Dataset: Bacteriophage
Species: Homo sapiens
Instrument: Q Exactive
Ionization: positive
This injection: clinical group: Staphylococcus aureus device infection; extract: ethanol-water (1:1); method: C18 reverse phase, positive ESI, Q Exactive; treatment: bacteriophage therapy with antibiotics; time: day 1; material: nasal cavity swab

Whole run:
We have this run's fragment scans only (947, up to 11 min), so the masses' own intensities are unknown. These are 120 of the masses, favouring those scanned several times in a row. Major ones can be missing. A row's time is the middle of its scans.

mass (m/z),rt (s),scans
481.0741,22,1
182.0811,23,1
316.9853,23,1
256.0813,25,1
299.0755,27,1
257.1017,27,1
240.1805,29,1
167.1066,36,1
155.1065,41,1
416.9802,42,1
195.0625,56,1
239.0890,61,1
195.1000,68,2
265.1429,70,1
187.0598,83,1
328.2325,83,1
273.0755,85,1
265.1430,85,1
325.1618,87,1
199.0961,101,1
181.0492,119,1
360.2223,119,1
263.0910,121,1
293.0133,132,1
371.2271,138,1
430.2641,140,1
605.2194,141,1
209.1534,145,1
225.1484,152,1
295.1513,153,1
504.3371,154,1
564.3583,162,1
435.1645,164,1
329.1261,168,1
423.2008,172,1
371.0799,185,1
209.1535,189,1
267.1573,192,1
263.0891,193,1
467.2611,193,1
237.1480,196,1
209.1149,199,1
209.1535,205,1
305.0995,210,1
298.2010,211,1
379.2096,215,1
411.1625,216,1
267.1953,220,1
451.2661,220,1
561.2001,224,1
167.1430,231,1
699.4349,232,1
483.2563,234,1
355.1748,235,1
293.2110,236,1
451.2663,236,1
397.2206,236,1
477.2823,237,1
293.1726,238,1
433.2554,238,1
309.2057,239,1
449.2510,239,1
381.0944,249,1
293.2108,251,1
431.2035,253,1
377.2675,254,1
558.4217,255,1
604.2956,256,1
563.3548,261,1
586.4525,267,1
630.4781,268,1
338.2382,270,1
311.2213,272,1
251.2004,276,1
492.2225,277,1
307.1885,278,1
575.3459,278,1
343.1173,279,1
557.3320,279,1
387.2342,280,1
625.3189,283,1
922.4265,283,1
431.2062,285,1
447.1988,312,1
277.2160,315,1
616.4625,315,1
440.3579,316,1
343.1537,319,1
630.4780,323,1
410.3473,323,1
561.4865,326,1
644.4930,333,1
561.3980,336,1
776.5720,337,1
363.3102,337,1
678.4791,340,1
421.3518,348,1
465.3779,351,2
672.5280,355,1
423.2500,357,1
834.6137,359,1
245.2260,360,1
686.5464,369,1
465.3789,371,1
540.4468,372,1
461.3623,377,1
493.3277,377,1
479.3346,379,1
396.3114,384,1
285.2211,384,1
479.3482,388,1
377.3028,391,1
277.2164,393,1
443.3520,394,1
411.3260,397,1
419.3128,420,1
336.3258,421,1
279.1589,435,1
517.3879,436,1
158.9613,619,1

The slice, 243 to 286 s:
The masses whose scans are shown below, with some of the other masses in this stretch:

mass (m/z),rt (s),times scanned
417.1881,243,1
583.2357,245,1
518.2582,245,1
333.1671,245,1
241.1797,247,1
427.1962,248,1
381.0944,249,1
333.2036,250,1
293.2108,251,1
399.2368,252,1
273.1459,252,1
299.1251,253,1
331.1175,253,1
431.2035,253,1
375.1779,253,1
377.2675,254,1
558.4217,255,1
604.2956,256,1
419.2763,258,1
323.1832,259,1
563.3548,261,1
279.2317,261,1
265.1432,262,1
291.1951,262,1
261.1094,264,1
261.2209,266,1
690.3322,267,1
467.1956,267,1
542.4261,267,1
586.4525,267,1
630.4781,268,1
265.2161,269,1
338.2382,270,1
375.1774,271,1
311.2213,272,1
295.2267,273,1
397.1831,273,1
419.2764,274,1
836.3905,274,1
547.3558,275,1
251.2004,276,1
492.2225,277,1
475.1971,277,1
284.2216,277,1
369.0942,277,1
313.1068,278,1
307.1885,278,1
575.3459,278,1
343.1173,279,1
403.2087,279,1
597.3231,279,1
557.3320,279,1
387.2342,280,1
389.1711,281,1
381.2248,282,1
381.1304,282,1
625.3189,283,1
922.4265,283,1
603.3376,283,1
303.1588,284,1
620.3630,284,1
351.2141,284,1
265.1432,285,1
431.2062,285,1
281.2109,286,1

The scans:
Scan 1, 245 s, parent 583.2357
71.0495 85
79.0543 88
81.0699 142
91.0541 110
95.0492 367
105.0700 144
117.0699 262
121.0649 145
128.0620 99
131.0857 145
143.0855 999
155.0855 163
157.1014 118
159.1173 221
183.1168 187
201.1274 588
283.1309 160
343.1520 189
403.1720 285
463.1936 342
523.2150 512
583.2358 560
Best ion formula, uncertain: C26H40NaO13+.
Fragment ions:
m/z 583.2358 C26H40NaO13+ (precursor)
m/z 523.2150 C24H36NaO11+ (C2H4O2 lost)
m/z 463.1936 C22H32NaO9+
m/z 403.1720 C20H28NaO7+
m/z 343.1520 C18H24NaO5+
m/z 283.1309 C16H20NaO3+
m/z 201.1274 C14H17O+
m/z 183.1168 C14H15+
m/z 159.1173 C12H15+
m/z 157.1014 C12H13+
m/z 155.0855 C12H11+
m/z 143.0855 C11H11+
m/z 131.0857 C10H11+
m/z 121.0649 C8H9O+
m/z 117.0699 C9H9+
m/z 105.0700 C8H9+
m/z 95.0492 C6H7O+
m/z 91.0541 C7H7+
m/z 81.0699 C6H9+
m/z 79.0543 C6H7+
m/z 71.0495 C4H7O+

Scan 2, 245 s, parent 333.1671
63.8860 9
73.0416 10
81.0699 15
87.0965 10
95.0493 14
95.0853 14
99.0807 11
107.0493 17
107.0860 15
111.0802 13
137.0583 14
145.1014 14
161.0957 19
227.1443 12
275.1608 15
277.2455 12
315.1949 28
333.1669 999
Best ion formula, uncertain: C17H26NaO5+. This scan alone may not settle the call.
Ranked candidates for C17H26O5 [M+Na]+:
Botrydial, CC(=O)OC1CC(C)C(C=O)C2(O)C1C(C)(C)CC2(C)C=O 0.22
none of these 0.78
Fragment ions:
m/z 333.1669 C17H26NaO5+ (precursor)
m/z 275.1608 C15H24NaO3+ (C2H2O2 lost)
m/z 161.0957 C11H13O+
m/z 145.1014 C11H13+
m/z 111.0802 C7H11O+
m/z 107.0860 C8H11+
m/z 107.0493 C7H7O+
m/z 99.0807 C6H11O+
m/z 95.0853 C7H11+
m/z 95.0493 C6H7O+
m/z 81.0699 C6H9+

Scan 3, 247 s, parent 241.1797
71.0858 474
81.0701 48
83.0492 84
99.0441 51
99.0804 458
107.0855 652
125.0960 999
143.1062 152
Ion C14H25O3+, likely [M+H]+ of C14H24O3; structure open.
Fragment ions:
m/z 143.1062 C8H15O2+ (C6H10O lost)
m/z 125.0960 C8H13O+
m/z 107.0855 C8H11+
m/z 99.0804 C6H11O+
m/z 99.0441 C5H7O2+
m/z 83.0492 C5H7O+
m/z 81.0701 C6H9+
m/z 71.0858 C5H11+

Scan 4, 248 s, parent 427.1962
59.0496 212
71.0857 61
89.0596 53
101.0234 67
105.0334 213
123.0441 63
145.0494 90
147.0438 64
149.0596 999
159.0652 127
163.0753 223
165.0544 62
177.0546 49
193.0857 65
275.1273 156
Best ion formula, uncertain: C21H31O9+. This ion alone may not settle the call.
Fragment ions:
m/z 275.1273 C16H19O4+
m/z 193.0857 C11H13O3+
m/z 177.0546 C10H9O3+
m/z 165.0544 C9H9O3+
m/z 163.0753 C10H11O2+
m/z 159.0652 C7H11O4+
m/z 149.0596 C9H9O2+
m/z 147.0438 C9H7O2+
m/z 145.0494 C6H9O4+
m/z 123.0441 C7H7O2+
m/z 105.0334 C7H5O+
m/z 101.0234 C4H5O3+
m/z 89.0596 C4H9O2+
m/z 71.0857 C5H11+
m/z 59.0496 C3H7O+

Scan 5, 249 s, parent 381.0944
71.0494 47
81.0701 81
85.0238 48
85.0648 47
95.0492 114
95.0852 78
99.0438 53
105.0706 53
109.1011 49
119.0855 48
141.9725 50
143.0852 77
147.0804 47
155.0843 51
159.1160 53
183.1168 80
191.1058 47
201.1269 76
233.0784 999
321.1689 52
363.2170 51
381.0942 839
Ion C19H18NaO7+, likely [M+Na]+ of C19H18O7; structure open. This scan alone may not settle the call.
Fragment ions:
m/z 381.0942 C19H18NaO7+ (precursor)
m/z 233.0784 C11H14NaO4+
m/z 191.1058 C12H15O2+
m/z 183.1168 C14H15+
m/z 159.1160 C12H15+
m/z 147.0804 C10H11O+
m/z 143.0852 C11H11+
m/z 119.0855 C9H11+
m/z 109.1011 C8H13+
m/z 105.0706 C8H9+
m/z 99.0438 C5H7O2+
m/z 95.0852 C7H11+
m/z 95.0492 C6H7O+
m/z 85.0648 C5H9O+
m/z 81.0701 C6H9+
m/z 71.0494 C4H7O+

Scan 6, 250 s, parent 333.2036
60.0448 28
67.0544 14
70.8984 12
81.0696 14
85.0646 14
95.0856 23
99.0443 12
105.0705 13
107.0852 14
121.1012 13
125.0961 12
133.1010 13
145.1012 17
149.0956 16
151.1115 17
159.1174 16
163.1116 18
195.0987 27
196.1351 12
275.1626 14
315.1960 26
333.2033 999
Best ion formula, uncertain: C18H30NaO4+. This scan alone may not settle the call.
Fragment ions:
m/z 333.2033 C18H30NaO4+ (precursor)
m/z 275.1626 C15H24NaO3+ (C3H6O lost)
m/z 195.0987 C9H16NaO3+
m/z 163.1116 C11H15O+
m/z 159.1174 C12H15+
m/z 151.1115 C10H15O+
m/z 149.0956 C10H13O+
m/z 145.1012 C11H13+
m/z 133.1010 C10H13+
m/z 125.0961 C8H13O+
m/z 121.1012 C9H13+
m/z 107.0852 C8H11+
m/z 105.0705 C8H9+
m/z 99.0443 C5H7O2+
m/z 95.0856 C7H11+
m/z 85.0646 C5H9O+
m/z 81.0696 C6H9+
m/z 67.0544 C5H7+

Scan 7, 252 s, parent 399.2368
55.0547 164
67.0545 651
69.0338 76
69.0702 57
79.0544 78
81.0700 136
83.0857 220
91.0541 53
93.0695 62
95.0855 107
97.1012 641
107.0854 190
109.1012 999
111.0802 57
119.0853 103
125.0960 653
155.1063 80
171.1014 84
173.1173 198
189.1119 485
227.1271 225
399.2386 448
Ion C21H35O7+, likely [M+H]+ of C21H34O7; structure open.
Fragment ions:
m/z 399.2386 C21H35O7+ (precursor)
m/z 227.1271 C12H19O4+
m/z 189.1119 C9H17O4+
m/z 173.1173 C9H17O3+
m/z 171.1014 C9H15O3+
m/z 155.1063 C9H15O2+
m/z 125.0960 C8H13O+
m/z 119.0853 C9H11+
m/z 111.0802 C7H11O+
m/z 109.1012 C8H13+
m/z 107.0854 C8H11+
m/z 97.1012 C7H13+
m/z 95.0855 C7H11+
m/z 93.0695 C7H9+
m/z 91.0541 C7H7+
m/z 83.0857 C6H11+
m/z 81.0700 C6H9+
m/z 79.0544 C6H7+
m/z 69.0702 C5H9+
m/z 69.0338 C4H5O+
m/z 67.0545 C5H7+
m/z 55.0547 C4H7+

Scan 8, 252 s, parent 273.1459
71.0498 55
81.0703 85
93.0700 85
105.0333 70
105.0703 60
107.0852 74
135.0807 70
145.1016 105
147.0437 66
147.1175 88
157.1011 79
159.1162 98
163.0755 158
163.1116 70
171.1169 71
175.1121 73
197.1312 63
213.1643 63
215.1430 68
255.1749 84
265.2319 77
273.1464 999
Best ion formula, uncertain: C15H22NaO3+.
Fragment ions:
m/z 273.1464 C15H22NaO3+ (precursor)
m/z 215.1430 C15H19O+
m/z 175.1121 C12H15O+ (C3H7NaO2 lost)
m/z 171.1169 C13H15+
m/z 163.1116 C11H15O+
m/z 163.0755 C10H11O2+
m/z 159.1162 C12H15+
m/z 157.1011 C12H13+
m/z 147.1175 C11H15+
m/z 147.0437 C9H7O2+
m/z 145.1016 C11H13+
m/z 135.0807 C9H11O+
m/z 107.0852 C8H11+
m/z 105.0703 C8H9+
m/z 105.0333 C7H5O+
m/z 93.0700 C7H9+
m/z 81.0703 C6H9+
m/z 71.0498 C4H7O+

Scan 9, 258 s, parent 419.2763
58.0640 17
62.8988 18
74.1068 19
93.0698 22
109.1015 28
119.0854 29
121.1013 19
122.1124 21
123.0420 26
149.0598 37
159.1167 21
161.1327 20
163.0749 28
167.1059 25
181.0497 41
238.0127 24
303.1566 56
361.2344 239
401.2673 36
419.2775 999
Ion C23H40NaO5+, likely [M+Na]+ of C23H40O5; structure open.
Ranked candidates for C23H40O5 [M+Na]+:
CC1CCC2C3(C)COC(C)(C)OC3CCC2(C)C12CCC(CO)(CCO)O2 0.34
CC1(C)OCC(C2(C)CCC3C4(C)CCCC(C)(C)C4C(O)C(O)C3(C)O2)O1 0.05
none of these 0.61
Fragment ions:
m/z 419.2775 C23H40NaO5+ (precursor)
m/z 401.2673 C23H38NaO4+ (H2O lost)
m/z 361.2344 C20H34NaO4+ (C3H6O lost)
m/z 303.1566 C16H24NaO4+
m/z 181.0497 C9H9O4+
m/z 167.1059 C10H15O2+
m/z 163.0749 C10H11O2+
m/z 161.1327 C12H17+
m/z 159.1167 C12H15+
m/z 149.0598 C9H9O2+
m/z 123.0420 C5H8NaO2+
m/z 121.1013 C9H13+
m/z 119.0854 C9H11+
m/z 109.1015 C8H13+
m/z 93.0698 C7H9+

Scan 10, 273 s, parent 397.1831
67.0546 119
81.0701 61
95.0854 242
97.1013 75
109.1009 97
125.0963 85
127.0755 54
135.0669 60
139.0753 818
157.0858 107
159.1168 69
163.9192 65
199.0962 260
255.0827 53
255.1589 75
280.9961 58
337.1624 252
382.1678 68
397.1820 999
Ion C18H30NaO8+, likely [M+Na]+ of C18H30O8; structure open.
Fragment ions:
m/z 397.1820 C18H30NaO8+ (precursor)
m/z 337.1624 C16H26NaO6+ (C2H4O2 lost)
m/z 255.1589 C14H23O4+
m/z 199.0962 C10H15O4+
m/z 159.1168 C12H15+
m/z 157.0858 C8H13O3+
m/z 139.0753 C8H11O2+
m/z 127.0755 C7H11O2+
m/z 125.0963 C8H13O+
m/z 109.1009 C8H13+
m/z 97.1013 C7H13+
m/z 95.0854 C7H11+
m/z 81.0701 C6H9+
m/z 67.0546 C5H7+

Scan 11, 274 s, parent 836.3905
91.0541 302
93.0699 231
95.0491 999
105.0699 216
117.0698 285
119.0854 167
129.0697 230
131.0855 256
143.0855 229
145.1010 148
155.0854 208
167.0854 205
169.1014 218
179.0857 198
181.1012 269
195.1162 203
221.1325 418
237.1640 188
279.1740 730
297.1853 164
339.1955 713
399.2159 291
By mass alone: 169.1014 C13H13+, 155.0854 C12H11+, 145.1010 C11H13+, 143.0855 C11H11+, 131.0855 C10H11+, 129.0697 C10H9+, 119.0854 C9H11+, 117.0698 C9H9+, 105.0699 C8H9+, 95.0491 C6H7O+, 93.0699 C7H9+, 91.0541 C7H7+. Commonly read as 91.0541 (benzyl or tropylium), though other structures fit.

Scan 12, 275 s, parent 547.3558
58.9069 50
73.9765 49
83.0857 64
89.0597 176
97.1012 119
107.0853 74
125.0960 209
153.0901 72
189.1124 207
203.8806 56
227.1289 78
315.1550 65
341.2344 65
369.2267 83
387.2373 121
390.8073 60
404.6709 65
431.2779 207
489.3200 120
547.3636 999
By mass alone: 125.0960 C8H13O+, 107.0853 C8H11+, 97.1012 C7H13+, 89.0597 C4H9O2+, 83.0857 C6H11+. Commonly read as 89.0597 (polyethylene glycol unit), though other structures fit.

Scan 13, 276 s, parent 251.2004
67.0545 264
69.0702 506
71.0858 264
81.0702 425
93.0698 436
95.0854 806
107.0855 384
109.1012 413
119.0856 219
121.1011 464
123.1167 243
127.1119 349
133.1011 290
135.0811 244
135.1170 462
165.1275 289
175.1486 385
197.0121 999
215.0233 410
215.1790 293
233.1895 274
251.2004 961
Ion formula C16H27O2+; adduct and structure open.
Fragment ions:
m/z 251.2004 C16H27O2+ (precursor)
m/z 233.1895 C16H25O+ (H2O lost)
m/z 215.1790 C16H23+ (2 H2O lost)
m/z 175.1486 C13H19+ (C3H8O2 lost)
m/z 165.1275 C11H17O+ (C5H10O lost)
m/z 135.1170 C10H15+
m/z 135.0811 C9H11O+
m/z 133.1011 C10H13+
m/z 127.1119 C8H15O+
m/z 123.1167 C9H15+
m/z 121.1011 C9H13+
m/z 119.0856 C9H11+
m/z 109.1012 C8H13+
m/z 107.0855 C8H11+
m/z 95.0854 C7H11+
m/z 93.0698 C7H9+
m/z 81.0702 C6H9+
m/z 71.0858 C5H11+
m/z 69.0702 C5H9+
m/z 67.0545 C5H7+

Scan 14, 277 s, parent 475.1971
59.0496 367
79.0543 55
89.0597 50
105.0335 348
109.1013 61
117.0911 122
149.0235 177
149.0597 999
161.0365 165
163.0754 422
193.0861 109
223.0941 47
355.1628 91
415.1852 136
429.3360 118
Ion C25H31O9+, likely [M+H]+ of C25H30O9; structure open. Class: Benzene and substituted derivatives. This scan alone may not settle the call.
Fragment ions:
m/z 193.0861 C11H13O3+
m/z 163.0754 C10H11O2+
m/z 149.0597 C9H9O2+
m/z 149.0235 C8H5O3+
m/z 117.0911 C6H13O2+
m/z 109.1013 C8H13+
m/z 105.0335 C7H5O+
m/z 89.0597 C4H9O2+
m/z 79.0543 C6H7+
m/z 59.0496 C3H7O+

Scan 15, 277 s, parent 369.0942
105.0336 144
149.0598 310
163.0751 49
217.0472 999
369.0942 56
Ranked ion formulas (unconfirmed): C18H18NaO7+, score 0.72. If right, neutral C18H18O7, [M+Na]+. Assuming C18H18NaO7+: assigned product ions: 217.0472 C10H10NaO4+, 163.0751 C10H11O2+, 149.0598 C9H9O2+, 105.0336 C7H5O+.

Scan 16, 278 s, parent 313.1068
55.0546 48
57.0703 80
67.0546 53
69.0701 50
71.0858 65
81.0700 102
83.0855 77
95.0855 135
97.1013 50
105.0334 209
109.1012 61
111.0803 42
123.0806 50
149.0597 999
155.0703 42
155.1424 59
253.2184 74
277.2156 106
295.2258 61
Ion C18H17O5+, likely [M+H]+ of C18H16O5; structure open.
Fragment ions:
m/z 155.0703 C8H11O3+
m/z 149.0597 C9H9O2+
m/z 123.0806 C8H11O+
m/z 111.0803 C7H11O+
m/z 105.0334 C7H5O+
m/z 95.0855 C7H11+
m/z 83.0855 C6H11+
m/z 81.0700 C6H9+
m/z 69.0701 C5H9+
m/z 67.0546 C5H7+
m/z 57.0703 C4H9+
m/z 55.0546 C4H7+

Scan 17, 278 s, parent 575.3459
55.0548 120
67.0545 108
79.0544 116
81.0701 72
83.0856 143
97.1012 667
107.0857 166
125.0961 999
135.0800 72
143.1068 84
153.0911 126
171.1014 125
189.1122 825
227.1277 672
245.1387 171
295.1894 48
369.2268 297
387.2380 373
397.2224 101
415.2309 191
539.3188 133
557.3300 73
By mass alone: 171.1014 C9H15O3+, 153.0911 C9H13O2+, 143.1068 C8H15O2+, 135.0800 C9H11O+, 125.0961 C8H13O+, 107.0857 C8H11+, 97.1012 C7H13+, 83.0856 C6H11+, 81.0701 C6H9+, 79.0544 C6H7+, 67.0545 C5H7+.

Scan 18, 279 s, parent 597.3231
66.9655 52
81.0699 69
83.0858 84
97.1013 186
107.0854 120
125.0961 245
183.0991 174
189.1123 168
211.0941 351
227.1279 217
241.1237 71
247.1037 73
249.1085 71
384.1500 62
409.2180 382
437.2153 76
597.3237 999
Best ion formula, uncertain: C29H50NaO11+.
Fragment ions:
m/z 597.3237 C29H50NaO11+ (precursor)
m/z 437.2153 C21H34NaO8+
m/z 227.1279 C12H19O4+
m/z 211.0941 C9H16NaO4+
m/z 189.1123 C9H17O4+
m/z 183.0991 C8H16NaO3+
m/z 125.0961 C8H13O+
m/z 107.0854 C8H11+
m/z 97.1013 C7H13+
m/z 83.0858 C6H11+
m/z 81.0699 C6H9+

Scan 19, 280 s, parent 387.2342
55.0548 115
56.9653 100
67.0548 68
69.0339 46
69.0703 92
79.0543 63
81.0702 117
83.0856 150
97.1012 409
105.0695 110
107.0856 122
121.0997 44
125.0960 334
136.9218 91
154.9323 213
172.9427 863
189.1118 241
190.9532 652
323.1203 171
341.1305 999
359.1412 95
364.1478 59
By mass alone: 125.0960 C8H13O+, 107.0856 C8H11+, 105.0695 C8H9+, 97.1012 C7H13+, 83.0856 C6H11+, 81.0702 C6H9+, 79.0543 C6H7+, 69.0703 C5H9+.

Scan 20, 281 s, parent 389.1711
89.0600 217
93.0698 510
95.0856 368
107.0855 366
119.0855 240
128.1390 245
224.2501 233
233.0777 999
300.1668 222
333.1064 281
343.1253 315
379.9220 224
Ion C16H31NaO7P+, likely [M+Na]+ of C16H31O7P; structure open. This scan alone may not settle the call.
Fragment ions:
m/z 333.1064 C12H23NaO7P+ (C4H8 lost)
m/z 233.0777 C6H18O7P+
m/z 119.0855 C9H11+
m/z 107.0855 C8H11+
m/z 95.0856 C7H11+
m/z 93.0698 C7H9+
m/z 89.0600 C4H9O2+

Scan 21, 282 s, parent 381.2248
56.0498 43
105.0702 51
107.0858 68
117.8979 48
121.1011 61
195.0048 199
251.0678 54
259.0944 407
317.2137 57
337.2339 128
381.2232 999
Best ion formula, uncertain: C19H34NaO6+. This ion alone may not settle the call.

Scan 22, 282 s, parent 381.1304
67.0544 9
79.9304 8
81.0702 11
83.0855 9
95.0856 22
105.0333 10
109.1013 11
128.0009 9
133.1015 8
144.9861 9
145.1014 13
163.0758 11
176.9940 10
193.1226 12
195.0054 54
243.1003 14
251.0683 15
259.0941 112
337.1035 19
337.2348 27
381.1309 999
Ion C20H22NaO6+, likely [M+Na]+ of C20H22O6; structure open.
Fragment ions:
m/z 381.1309 C20H22NaO6+ (precursor)
m/z 259.0941 C13H16NaO4+
m/z 251.0683 C14H12NaO3+
m/z 193.1226 C12H17O2+
m/z 163.0758 C10H11O2+
m/z 145.1014 C11H13+
m/z 133.1015 C10H13+
m/z 109.1013 C8H13+
m/z 105.0333 C7H5O+
m/z 95.0856 C7H11+
m/z 83.0855 C6H11+
m/z 81.0702 C6H9+
m/z 67.0544 C5H7+

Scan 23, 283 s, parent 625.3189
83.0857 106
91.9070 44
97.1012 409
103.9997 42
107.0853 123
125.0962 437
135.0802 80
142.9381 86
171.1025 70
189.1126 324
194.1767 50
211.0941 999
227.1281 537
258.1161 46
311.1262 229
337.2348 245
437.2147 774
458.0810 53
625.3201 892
Best ion formula, uncertain: C30H50NaO12+.
Fragment ions:
m/z 625.3201 C30H50NaO12+ (precursor)
m/z 437.2147 C21H34NaO8+
m/z 337.2348 C18H34NaO4+
m/z 227.1281 C12H19O4+
m/z 211.0941 C9H16NaO4+
m/z 189.1126 C9H17O4+
m/z 171.1025 C9H15O3+
m/z 135.0802 C9H11O+
m/z 125.0962 C8H13O+
m/z 107.0853 C8H11+
m/z 97.1012 C7H13+
m/z 83.0857 C6H11+

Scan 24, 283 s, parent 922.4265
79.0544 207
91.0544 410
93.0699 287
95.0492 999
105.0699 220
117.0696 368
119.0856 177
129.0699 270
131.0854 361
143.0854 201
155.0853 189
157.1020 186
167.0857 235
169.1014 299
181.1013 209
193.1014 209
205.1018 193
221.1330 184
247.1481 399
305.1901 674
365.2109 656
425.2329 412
By mass alone: 169.1014 C13H13+, 167.0857 C13H11+, 155.0853 C12H11+, 143.0854 C11H11+, 131.0854 C10H11+, 129.0699 C10H9+, 119.0856 C9H11+, 117.0696 C9H9+, 105.0699 C8H9+, 95.0492 C6H7O+, 93.0699 C7H9+, 91.0544 C7H7+, 79.0544 C6H7+. Commonly read as 91.0544 (benzyl or tropylium), though other structures fit.

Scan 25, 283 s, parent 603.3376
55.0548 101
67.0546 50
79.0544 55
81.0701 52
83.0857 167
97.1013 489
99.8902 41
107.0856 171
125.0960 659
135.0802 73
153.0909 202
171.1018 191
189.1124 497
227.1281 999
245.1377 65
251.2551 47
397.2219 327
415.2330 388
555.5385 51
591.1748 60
Best ion formula, uncertain: C30H51O12+.
Fragment ions:
m/z 415.2330 C21H35O8+
m/z 397.2219 C21H33O7+
m/z 245.1377 C12H21O5+
m/z 227.1281 C12H19O4+
m/z 189.1124 C9H17O4+
m/z 171.1018 C9H15O3+
m/z 153.0909 C9H13O2+
m/z 135.0802 C9H11O+
m/z 125.0960 C8H13O+
m/z 107.0856 C8H11+
m/z 97.1013 C7H13+
m/z 83.0857 C6H11+
m/z 81.0701 C6H9+
m/z 79.0544 C6H7+
m/z 67.0546 C5H7+
m/z 55.0548 C4H7+

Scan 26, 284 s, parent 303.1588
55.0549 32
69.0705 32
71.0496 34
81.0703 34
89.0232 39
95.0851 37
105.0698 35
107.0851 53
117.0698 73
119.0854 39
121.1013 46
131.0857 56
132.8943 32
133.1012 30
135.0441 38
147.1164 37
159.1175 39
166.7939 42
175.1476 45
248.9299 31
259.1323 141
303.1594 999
Best ion formula, uncertain: C18H23O4+.
Fragment ions:
m/z 303.1594 C18H23O4+ (precursor)
m/z 259.1323 C16H19O3+ (C2H4O lost)
m/z 175.1476 C13H19+
m/z 159.1175 C12H15+
m/z 147.1164 C11H15+
m/z 135.0441 C8H7O2+
m/z 133.1012 C10H13+
m/z 131.0857 C10H11+
m/z 121.1013 C9H13+
m/z 119.0854 C9H11+
m/z 117.0698 C9H9+
m/z 107.0851 C8H11+
m/z 105.0698 C8H9+
m/z 95.0851 C7H11+
m/z 89.0232 C3H5O3+
m/z 81.0703 C6H9+
m/z 71.0496 C4H7O+
m/z 69.0705 C5H9+
m/z 55.0549 C4H7+

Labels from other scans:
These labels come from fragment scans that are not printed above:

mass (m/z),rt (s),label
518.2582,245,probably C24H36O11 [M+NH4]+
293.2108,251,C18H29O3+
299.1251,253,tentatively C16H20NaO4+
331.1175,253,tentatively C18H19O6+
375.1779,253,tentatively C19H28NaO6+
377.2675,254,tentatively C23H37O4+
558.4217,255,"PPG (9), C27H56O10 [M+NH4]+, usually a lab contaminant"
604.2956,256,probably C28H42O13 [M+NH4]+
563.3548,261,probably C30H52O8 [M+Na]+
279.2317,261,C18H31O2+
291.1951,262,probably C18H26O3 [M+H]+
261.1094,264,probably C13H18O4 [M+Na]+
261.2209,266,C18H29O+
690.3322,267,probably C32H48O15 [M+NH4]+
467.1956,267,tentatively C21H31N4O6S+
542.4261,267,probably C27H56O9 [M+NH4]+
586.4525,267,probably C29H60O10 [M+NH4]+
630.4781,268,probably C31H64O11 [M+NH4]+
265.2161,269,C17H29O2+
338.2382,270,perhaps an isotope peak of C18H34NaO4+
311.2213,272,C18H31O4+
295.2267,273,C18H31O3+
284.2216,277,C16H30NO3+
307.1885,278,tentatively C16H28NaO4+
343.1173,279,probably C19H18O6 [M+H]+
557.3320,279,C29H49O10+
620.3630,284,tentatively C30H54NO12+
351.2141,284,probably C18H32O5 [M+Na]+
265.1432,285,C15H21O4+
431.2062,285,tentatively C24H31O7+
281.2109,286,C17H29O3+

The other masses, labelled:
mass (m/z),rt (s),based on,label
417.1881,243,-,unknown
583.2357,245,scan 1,tentatively C26H40NaO13+
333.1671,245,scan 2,tentatively C17H26NaO5+
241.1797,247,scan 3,probably C14H24O3 [M+H]+
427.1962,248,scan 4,tentatively C21H31O9+
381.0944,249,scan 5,probably C19H18O7 [M+Na]+
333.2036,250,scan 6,tentatively C18H30NaO4+
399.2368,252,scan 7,probably C21H34O7 [M+H]+
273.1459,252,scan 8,tentatively C15H22NaO3+
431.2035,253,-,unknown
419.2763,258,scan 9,probably C23H40O5 [M+Na]+
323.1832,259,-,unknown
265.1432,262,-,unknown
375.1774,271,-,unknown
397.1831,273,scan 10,probably C18H30O8 [M+Na]+
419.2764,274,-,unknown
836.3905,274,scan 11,unknown
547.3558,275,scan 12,unknown
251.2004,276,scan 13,C16H27O2+
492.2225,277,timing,probably [M+NH4]+ of the molecule that gives 475.1971 (C25H30O9)
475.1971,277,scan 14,probably C25H30O9 [M+H]+
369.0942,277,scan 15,unknown
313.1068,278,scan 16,probably C18H16O5 [M+H]+
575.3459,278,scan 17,unknown
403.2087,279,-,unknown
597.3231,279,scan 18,tentatively C29H50NaO11+
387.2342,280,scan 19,unknown
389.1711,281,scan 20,probably C16H31O7P [M+Na]+
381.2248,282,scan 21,tentatively C19H34NaO6+
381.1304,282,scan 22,probably C20H22O6 [M+Na]+
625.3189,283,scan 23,tentatively C30H50NaO12+
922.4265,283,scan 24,unknown
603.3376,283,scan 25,tentatively C30H51O12+
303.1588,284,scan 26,tentatively C18H23O4+

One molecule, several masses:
- At 277 s, 2 masses probably come from one molecule, C25H30O9: 475.1971 [M+H]+ and 492.2225 [M+NH4]+.